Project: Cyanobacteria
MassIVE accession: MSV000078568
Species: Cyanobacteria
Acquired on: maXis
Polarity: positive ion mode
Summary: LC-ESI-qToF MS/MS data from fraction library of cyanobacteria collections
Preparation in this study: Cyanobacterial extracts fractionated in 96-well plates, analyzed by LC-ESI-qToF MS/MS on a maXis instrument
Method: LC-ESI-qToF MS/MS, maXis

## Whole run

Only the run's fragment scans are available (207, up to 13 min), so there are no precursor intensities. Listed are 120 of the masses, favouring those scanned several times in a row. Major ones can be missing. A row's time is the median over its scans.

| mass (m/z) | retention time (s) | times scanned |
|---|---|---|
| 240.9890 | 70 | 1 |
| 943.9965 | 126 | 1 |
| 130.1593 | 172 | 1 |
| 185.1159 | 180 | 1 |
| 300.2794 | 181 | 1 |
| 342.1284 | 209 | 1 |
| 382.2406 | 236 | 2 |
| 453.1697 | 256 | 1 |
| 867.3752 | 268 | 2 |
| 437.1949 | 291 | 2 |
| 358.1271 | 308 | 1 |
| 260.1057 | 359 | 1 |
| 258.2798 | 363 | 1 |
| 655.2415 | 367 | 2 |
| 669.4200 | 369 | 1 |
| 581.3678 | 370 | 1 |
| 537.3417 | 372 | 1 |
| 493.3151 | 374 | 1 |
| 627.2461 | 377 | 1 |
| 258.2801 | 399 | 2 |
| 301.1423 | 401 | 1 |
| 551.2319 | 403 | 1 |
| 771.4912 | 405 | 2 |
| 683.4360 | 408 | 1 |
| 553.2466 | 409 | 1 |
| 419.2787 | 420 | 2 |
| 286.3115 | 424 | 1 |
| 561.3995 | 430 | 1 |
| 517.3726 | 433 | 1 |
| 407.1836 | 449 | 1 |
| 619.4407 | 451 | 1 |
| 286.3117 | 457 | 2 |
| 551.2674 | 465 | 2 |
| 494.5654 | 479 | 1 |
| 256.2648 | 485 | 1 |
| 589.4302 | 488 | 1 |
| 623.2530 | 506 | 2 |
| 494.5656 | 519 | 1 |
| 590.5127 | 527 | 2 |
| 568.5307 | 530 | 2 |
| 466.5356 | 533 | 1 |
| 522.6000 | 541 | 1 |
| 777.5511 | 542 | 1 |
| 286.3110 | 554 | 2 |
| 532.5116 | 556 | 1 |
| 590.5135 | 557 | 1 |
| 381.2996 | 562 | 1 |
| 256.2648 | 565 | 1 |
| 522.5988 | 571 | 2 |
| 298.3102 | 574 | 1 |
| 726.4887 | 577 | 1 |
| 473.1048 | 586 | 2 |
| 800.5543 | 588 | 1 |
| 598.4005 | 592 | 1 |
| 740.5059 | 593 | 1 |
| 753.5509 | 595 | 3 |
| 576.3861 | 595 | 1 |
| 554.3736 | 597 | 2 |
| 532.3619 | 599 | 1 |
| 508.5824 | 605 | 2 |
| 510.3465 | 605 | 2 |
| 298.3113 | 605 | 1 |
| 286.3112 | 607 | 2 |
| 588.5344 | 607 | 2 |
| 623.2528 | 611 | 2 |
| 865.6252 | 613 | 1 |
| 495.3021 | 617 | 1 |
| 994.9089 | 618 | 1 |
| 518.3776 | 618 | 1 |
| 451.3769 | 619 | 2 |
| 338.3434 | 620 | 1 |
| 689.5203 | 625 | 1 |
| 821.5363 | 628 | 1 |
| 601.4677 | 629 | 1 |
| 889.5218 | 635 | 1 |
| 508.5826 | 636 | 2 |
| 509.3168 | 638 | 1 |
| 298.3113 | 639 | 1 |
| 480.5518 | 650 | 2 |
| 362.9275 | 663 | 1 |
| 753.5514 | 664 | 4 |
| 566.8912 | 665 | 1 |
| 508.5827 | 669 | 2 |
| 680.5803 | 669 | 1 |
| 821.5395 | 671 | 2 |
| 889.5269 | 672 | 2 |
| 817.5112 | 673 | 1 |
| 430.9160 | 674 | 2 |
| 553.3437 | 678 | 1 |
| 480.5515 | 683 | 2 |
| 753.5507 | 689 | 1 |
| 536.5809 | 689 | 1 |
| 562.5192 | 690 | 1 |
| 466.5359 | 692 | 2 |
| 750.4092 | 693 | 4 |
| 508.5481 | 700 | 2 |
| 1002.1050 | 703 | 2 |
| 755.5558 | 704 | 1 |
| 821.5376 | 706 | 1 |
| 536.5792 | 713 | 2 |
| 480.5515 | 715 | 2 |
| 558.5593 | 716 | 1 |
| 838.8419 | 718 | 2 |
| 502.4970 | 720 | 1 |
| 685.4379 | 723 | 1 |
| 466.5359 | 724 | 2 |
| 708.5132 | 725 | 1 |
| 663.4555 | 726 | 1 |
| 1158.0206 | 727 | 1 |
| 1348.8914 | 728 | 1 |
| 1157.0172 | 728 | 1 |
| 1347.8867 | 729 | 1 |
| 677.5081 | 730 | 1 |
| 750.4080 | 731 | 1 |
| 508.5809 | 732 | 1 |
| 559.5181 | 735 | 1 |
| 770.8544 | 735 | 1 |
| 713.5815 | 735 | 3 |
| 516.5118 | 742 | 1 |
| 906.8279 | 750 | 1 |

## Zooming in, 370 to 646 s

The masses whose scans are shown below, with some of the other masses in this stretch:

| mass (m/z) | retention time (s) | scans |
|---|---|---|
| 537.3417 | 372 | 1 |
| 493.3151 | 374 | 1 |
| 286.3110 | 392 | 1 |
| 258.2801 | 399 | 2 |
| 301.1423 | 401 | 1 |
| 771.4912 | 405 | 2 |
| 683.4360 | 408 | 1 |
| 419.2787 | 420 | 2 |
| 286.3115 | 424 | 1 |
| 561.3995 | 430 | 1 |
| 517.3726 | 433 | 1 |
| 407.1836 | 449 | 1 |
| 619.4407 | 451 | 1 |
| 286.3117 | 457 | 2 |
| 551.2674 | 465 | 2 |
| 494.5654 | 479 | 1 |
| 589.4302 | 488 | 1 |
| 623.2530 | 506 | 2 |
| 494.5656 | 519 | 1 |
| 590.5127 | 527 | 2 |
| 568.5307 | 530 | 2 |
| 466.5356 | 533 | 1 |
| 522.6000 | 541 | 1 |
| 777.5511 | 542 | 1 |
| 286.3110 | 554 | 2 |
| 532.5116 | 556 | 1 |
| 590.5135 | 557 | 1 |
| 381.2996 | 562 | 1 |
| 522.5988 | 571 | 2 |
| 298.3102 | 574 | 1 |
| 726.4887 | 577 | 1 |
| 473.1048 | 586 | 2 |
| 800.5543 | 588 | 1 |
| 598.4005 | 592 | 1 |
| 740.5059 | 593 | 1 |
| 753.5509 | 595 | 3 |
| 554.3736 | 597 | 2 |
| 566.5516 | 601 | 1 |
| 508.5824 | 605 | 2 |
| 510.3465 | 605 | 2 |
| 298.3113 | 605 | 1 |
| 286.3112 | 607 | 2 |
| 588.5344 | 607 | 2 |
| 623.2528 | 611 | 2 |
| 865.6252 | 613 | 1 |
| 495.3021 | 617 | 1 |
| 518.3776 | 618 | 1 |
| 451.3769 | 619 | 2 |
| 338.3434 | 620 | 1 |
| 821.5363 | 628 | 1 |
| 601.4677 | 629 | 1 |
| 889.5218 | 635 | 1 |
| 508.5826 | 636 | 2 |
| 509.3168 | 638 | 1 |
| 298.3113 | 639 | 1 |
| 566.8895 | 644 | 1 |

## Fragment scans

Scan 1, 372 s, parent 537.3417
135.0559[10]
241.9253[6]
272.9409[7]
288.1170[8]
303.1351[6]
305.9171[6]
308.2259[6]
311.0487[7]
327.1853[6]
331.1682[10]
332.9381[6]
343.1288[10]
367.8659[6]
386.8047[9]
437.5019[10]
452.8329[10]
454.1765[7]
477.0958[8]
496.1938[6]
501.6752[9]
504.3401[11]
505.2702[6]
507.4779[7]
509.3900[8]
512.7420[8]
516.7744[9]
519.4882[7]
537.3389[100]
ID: Best ion formula, uncertain: C28H50NaO8+. Another ion of the same compound would help confirm this.

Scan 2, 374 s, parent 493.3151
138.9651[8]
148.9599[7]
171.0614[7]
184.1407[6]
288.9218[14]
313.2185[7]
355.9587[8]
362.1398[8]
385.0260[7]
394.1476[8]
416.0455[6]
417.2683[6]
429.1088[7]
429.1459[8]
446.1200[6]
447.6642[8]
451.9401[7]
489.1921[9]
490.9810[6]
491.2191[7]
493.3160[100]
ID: Composition C26H46NaO7+; not identified further. Another ion of the same compound would help confirm this.

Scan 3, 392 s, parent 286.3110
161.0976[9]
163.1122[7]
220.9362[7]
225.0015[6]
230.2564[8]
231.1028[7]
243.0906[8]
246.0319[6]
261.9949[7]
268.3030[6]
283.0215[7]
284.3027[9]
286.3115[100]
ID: Best ion formula, uncertain: C18H40NO+. A better scan would help confirm this.

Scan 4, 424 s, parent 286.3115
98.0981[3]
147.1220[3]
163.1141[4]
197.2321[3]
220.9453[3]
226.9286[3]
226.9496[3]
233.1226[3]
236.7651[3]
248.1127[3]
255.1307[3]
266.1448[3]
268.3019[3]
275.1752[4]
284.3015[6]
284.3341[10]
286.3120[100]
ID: Composition C18H40NO+; not identified further. A better scan would help confirm this.

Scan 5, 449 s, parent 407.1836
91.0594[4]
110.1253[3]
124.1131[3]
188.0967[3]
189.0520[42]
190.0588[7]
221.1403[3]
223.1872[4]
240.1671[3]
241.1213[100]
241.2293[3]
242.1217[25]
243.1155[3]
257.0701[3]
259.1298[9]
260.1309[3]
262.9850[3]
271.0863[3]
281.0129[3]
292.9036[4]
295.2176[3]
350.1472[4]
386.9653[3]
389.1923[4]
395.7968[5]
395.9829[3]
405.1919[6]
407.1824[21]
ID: C23H28NaO5+; most likely C23H28O5 as [M+Na]+. No structure assigned. Confidence 0.76.
Fragment ions: m/z 407.1824 C23H28NaO5+ precursor; m/z 189.0520 C9H10NaO3+

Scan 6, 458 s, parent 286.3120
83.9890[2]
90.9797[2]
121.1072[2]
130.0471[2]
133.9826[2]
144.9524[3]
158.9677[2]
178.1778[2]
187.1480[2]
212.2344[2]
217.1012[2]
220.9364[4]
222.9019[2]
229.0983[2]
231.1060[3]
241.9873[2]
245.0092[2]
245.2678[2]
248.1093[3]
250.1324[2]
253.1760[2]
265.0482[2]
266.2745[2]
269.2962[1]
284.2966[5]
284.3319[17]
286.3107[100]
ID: Best ion formula, uncertain: C18H40NO+. A better scan would help confirm this.

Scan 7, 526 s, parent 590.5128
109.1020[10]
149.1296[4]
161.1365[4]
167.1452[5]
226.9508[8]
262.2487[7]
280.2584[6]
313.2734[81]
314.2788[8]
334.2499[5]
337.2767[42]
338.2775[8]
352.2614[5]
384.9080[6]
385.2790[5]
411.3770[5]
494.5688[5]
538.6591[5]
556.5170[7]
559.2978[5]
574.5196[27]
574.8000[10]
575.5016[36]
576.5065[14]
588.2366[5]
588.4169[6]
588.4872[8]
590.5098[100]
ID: [M+Na]+ of Cer 35:1;O3, C35H69NO4. Another ion of the same compound would help confirm this. Confidence 0.91.
Fragment ions: m/z 590.5098 C35H69NNaO4+ precursor; m/z 337.2767 C21H37O3+; m/z 313.2734 C19H37O3+; m/z 280.2584 C16H35NNaO+; m/z 262.2487 C16H33NNa+; m/z 109.1020 C8H13+

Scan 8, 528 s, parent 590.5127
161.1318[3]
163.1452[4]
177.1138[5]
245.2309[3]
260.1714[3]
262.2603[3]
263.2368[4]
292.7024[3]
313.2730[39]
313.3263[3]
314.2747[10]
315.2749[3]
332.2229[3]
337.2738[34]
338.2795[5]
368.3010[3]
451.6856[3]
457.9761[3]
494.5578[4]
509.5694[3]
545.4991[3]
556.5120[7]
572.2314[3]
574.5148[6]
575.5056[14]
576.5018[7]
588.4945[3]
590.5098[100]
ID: [M+Na]+ of Cer 35:1;O3, C35H69NO4. Another ion of the same compound would help confirm this. Confidence 0.91.
Fragment ions: m/z 590.5098 C35H69NNaO4+ precursor; m/z 576.5018 C34H67NNaO4+ (loss of CH2); m/z 313.2730 C19H37O3+

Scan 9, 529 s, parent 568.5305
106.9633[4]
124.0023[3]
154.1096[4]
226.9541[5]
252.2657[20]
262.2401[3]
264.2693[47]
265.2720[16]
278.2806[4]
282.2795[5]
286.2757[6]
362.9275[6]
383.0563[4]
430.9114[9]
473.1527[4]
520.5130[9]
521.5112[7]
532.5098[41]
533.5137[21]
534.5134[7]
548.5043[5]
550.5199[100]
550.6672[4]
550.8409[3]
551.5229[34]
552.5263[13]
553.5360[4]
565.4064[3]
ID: Appears at about the same time as scan 7, and the two masses fit one molecule, C35H69NO4, as [M+Na]+ there and [M+H]+ here. The ion is then C35H70NO4+.
Fragment ions: m/z 550.5199 C35H68NO3+ (loss of H2O); m/z 532.5098 C35H66NO2+ (loss of 2 H2O); m/z 520.5130 C34H66NO2+ (loss of CH4O2); m/z 286.2757 C17H36NO2+; m/z 282.2795 C18H36NO+; m/z 264.2693 C18H34N+; m/z 252.2657 C17H34N+

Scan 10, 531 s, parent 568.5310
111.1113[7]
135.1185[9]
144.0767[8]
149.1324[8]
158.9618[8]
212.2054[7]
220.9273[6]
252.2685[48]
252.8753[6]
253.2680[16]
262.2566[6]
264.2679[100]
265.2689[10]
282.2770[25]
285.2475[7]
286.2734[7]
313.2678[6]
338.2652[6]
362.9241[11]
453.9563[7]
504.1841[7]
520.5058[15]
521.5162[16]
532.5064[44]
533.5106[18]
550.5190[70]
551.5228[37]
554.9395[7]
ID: Comes out with scan 7, and the two masses fit one molecule, C35H69NO4, as [M+Na]+ there and [M+H]+ here. So this ion is probably C35H70NO4+.
Fragment ions: m/z 550.5190 C35H68NO3+ (loss of H2O); m/z 532.5064 C35H66NO2+ (loss of 2 H2O); m/z 520.5058 C34H66NO2+ (loss of CH4O2); m/z 286.2734 C17H36NO2+; m/z 282.2770 C18H36NO+; m/z 264.2679 C18H34N+; m/z 252.2685 C17H34N+; m/z 149.1324 C11H17+; m/z 135.1185 C10H15+

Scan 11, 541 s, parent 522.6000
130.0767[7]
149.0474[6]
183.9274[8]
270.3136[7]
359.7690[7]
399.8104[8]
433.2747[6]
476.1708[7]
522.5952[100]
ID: Best ion formula, uncertain: C36H76N+. A better scan would help confirm this.

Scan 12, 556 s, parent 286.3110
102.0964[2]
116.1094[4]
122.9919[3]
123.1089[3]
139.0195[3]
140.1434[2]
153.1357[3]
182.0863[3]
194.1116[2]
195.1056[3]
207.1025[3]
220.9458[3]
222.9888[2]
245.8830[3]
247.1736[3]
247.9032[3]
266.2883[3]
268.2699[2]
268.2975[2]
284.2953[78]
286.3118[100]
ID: Composition C18H40NO+; not identified further. A better scan would help confirm this.

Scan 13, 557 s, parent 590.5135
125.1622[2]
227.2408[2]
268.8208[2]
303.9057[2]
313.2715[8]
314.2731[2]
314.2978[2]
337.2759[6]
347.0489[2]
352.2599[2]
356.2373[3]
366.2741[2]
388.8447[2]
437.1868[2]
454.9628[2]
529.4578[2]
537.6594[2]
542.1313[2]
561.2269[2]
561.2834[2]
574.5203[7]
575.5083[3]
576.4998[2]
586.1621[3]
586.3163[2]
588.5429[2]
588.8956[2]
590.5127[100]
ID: Composition C35H69NNaO4+; not identified further. Another ion of the same compound would help confirm this.

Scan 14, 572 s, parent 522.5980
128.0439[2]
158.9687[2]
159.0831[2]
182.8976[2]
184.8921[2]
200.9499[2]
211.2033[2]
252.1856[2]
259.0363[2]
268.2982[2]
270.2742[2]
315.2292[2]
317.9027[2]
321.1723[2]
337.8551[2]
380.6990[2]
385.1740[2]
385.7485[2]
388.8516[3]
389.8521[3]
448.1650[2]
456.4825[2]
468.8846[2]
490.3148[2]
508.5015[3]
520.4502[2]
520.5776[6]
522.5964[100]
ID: Best ion formula, uncertain: C36H76N+.

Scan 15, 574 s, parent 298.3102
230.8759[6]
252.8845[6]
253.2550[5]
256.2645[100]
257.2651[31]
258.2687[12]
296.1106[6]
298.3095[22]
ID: C19H40NO+; most likely C19H39NO as [M+H]+. No structure assigned. A better scan would help confirm this. Confidence 0.81.
Fragment ions: m/z 298.3095 C19H40NO+ precursor; m/z 256.2645 C16H34NO+ (loss of C3H6); m/z 253.2550 C17H33O+ (loss of C2H7N)

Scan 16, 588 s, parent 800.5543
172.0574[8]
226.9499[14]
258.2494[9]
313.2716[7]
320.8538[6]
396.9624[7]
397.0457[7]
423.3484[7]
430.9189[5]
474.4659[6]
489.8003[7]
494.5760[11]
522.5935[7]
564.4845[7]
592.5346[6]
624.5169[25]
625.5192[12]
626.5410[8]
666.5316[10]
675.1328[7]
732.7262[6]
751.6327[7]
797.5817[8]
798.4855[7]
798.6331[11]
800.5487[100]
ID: Best ion formula, uncertain: C43H78NO12+. Another ion of the same compound would help confirm this.

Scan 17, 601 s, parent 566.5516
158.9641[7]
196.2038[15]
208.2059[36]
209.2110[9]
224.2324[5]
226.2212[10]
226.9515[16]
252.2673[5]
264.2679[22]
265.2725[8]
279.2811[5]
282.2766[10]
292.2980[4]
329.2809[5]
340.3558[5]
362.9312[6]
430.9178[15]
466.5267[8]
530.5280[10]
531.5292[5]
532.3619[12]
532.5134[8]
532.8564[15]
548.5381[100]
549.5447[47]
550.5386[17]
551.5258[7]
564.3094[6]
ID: C36H72NO3+; most likely C36H71NO3 as [M+H]+. No structure assigned. Confidence 0.75. Class: Sphingolipids.
Fragment ions: m/z 548.5381 C36H70NO2+ (loss of H2O); m/z 532.5134 C35H66NO2+; m/z 530.5280 C36H68NO+ (loss of 2 H2O); m/z 340.3558 C22H46NO+; m/z 292.2980 C20H38N+; m/z 282.2766 C18H36NO+; m/z 264.2679 C18H34N+; m/z 252.2673 C17H34N+; m/z 208.2059 C14H26N+; m/z 196.2038 C13H26N+

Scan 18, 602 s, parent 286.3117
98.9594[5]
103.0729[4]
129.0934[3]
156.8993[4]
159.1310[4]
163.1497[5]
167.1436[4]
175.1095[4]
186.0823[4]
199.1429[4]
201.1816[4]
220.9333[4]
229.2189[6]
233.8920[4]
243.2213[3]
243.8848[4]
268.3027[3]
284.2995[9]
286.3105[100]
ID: Composition C18H40NO+; not identified further. A better scan would help confirm this.

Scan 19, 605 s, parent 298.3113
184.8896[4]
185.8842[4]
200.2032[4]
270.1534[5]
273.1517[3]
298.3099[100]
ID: Best ion formula, uncertain: C19H40NO+.

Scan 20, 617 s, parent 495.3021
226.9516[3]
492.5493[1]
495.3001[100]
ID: Composition C29H45NaO3P+; not identified further. Another ion of the same compound would help confirm this.

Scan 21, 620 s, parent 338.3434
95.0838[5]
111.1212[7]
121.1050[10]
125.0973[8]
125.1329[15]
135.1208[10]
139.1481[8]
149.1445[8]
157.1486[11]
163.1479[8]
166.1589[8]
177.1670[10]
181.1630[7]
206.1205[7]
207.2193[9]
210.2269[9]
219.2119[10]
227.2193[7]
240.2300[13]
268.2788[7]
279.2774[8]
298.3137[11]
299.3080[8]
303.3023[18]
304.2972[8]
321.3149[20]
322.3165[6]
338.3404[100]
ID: Best ion formula, uncertain: C22H44NO+. Confidence 0.69.
Fragment ions: m/z 338.3404 C22H44NO+ precursor; m/z 321.3149 C22H41O+ (loss of NH3); m/z 304.2972 C21H38N+; m/z 303.3023 C22H39+ (loss of H2O + NH3); m/z 298.3137 C19H40NO+ (loss of C3H4); m/z 240.2300 C15H30NO+ (loss of C7H14); m/z 166.1589 C11H20N+; m/z 163.1479 C12H19+; m/z 139.1481 C10H19+; m/z 125.1329 C9H17+; m/z 125.0973 C8H13O+; m/z 95.0838 C7H11+

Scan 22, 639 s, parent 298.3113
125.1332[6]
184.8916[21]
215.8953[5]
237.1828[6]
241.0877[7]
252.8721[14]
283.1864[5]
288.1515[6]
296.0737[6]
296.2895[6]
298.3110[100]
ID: Best ion formula, uncertain: C19H40NO+.

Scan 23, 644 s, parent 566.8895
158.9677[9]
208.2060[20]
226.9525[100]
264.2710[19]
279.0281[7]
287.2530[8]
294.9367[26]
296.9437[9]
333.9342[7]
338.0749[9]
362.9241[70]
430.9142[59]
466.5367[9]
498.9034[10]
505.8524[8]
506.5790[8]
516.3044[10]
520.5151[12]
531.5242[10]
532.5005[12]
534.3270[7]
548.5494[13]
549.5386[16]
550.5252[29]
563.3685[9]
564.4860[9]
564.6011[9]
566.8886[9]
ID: Reads as salt cluster ion. A better scan would help confirm this. Confidence 0.67.

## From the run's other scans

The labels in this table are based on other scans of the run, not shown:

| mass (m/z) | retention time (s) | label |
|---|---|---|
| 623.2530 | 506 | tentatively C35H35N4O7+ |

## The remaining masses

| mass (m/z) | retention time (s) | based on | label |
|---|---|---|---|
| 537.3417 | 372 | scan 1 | tentatively C28H50NaO8+ |
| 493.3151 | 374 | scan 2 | probably C26H46NaO7+ |
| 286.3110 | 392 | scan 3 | tentatively C18H40NO+ |
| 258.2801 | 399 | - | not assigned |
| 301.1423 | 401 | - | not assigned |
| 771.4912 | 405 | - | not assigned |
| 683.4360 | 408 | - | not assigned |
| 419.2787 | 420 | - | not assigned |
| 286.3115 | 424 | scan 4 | probably C18H40NO+ |
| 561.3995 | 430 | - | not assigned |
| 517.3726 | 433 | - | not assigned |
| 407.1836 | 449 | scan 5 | probably C23H28O5 [M+Na]+ |
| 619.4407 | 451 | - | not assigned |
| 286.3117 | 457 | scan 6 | tentatively C18H40NO+ |
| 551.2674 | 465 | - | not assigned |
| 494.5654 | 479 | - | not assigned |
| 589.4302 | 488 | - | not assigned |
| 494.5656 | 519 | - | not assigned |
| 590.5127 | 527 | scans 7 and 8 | likely Cer 35:1;O3, C35H69NO4 [M+Na]+ |
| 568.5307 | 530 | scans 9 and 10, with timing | probably [M+H]+ of the molecule that gives 590.5127 (likely Cer 35:1;O3) |
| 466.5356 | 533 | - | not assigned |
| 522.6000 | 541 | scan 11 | tentatively C36H76N+ |
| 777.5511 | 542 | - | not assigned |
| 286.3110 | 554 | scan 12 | probably C18H40NO+ |
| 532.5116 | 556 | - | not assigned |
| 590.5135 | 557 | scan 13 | probably C35H69NNaO4+ |
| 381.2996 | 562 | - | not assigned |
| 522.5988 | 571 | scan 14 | tentatively C36H76N+ |
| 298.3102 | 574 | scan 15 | probably C19H39NO [M+H]+ |
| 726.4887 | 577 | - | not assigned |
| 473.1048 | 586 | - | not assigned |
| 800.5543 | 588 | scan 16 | tentatively C43H78NO12+ |
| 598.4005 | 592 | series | likely an ethoxylated polymer, one of a series 44.026 Da apart in neutral mass |
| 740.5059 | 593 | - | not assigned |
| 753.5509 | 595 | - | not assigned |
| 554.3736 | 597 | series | likely an ethoxylated polymer, one of a series 44.026 Da apart in neutral mass |
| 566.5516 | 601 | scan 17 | probably C36H71NO3 [M+H]+ |
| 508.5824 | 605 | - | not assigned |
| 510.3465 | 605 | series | likely an ethoxylated polymer, one of a series 44.026 Da apart in neutral mass |
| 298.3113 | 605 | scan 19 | tentatively C19H40NO+ |
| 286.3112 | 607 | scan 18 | probably C18H40NO+ |
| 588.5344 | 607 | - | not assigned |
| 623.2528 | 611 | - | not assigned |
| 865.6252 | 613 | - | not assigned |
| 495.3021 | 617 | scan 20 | probably C29H45NaO3P+ |
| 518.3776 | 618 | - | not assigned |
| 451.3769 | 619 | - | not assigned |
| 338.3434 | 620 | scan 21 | tentatively C22H44NO+ |
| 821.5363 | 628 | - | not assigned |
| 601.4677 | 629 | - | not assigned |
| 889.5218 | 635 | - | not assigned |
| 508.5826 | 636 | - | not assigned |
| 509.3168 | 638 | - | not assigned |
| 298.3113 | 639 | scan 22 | tentatively C19H40NO+ |
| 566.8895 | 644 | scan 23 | probably a salt cluster ion |

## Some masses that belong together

- At 527 s, 2 masses probably come from one molecule, likely Cer 35:1;O3 (C35H69NO4): 590.5127 [M+Na]+ and 568.5307 [M+H]+.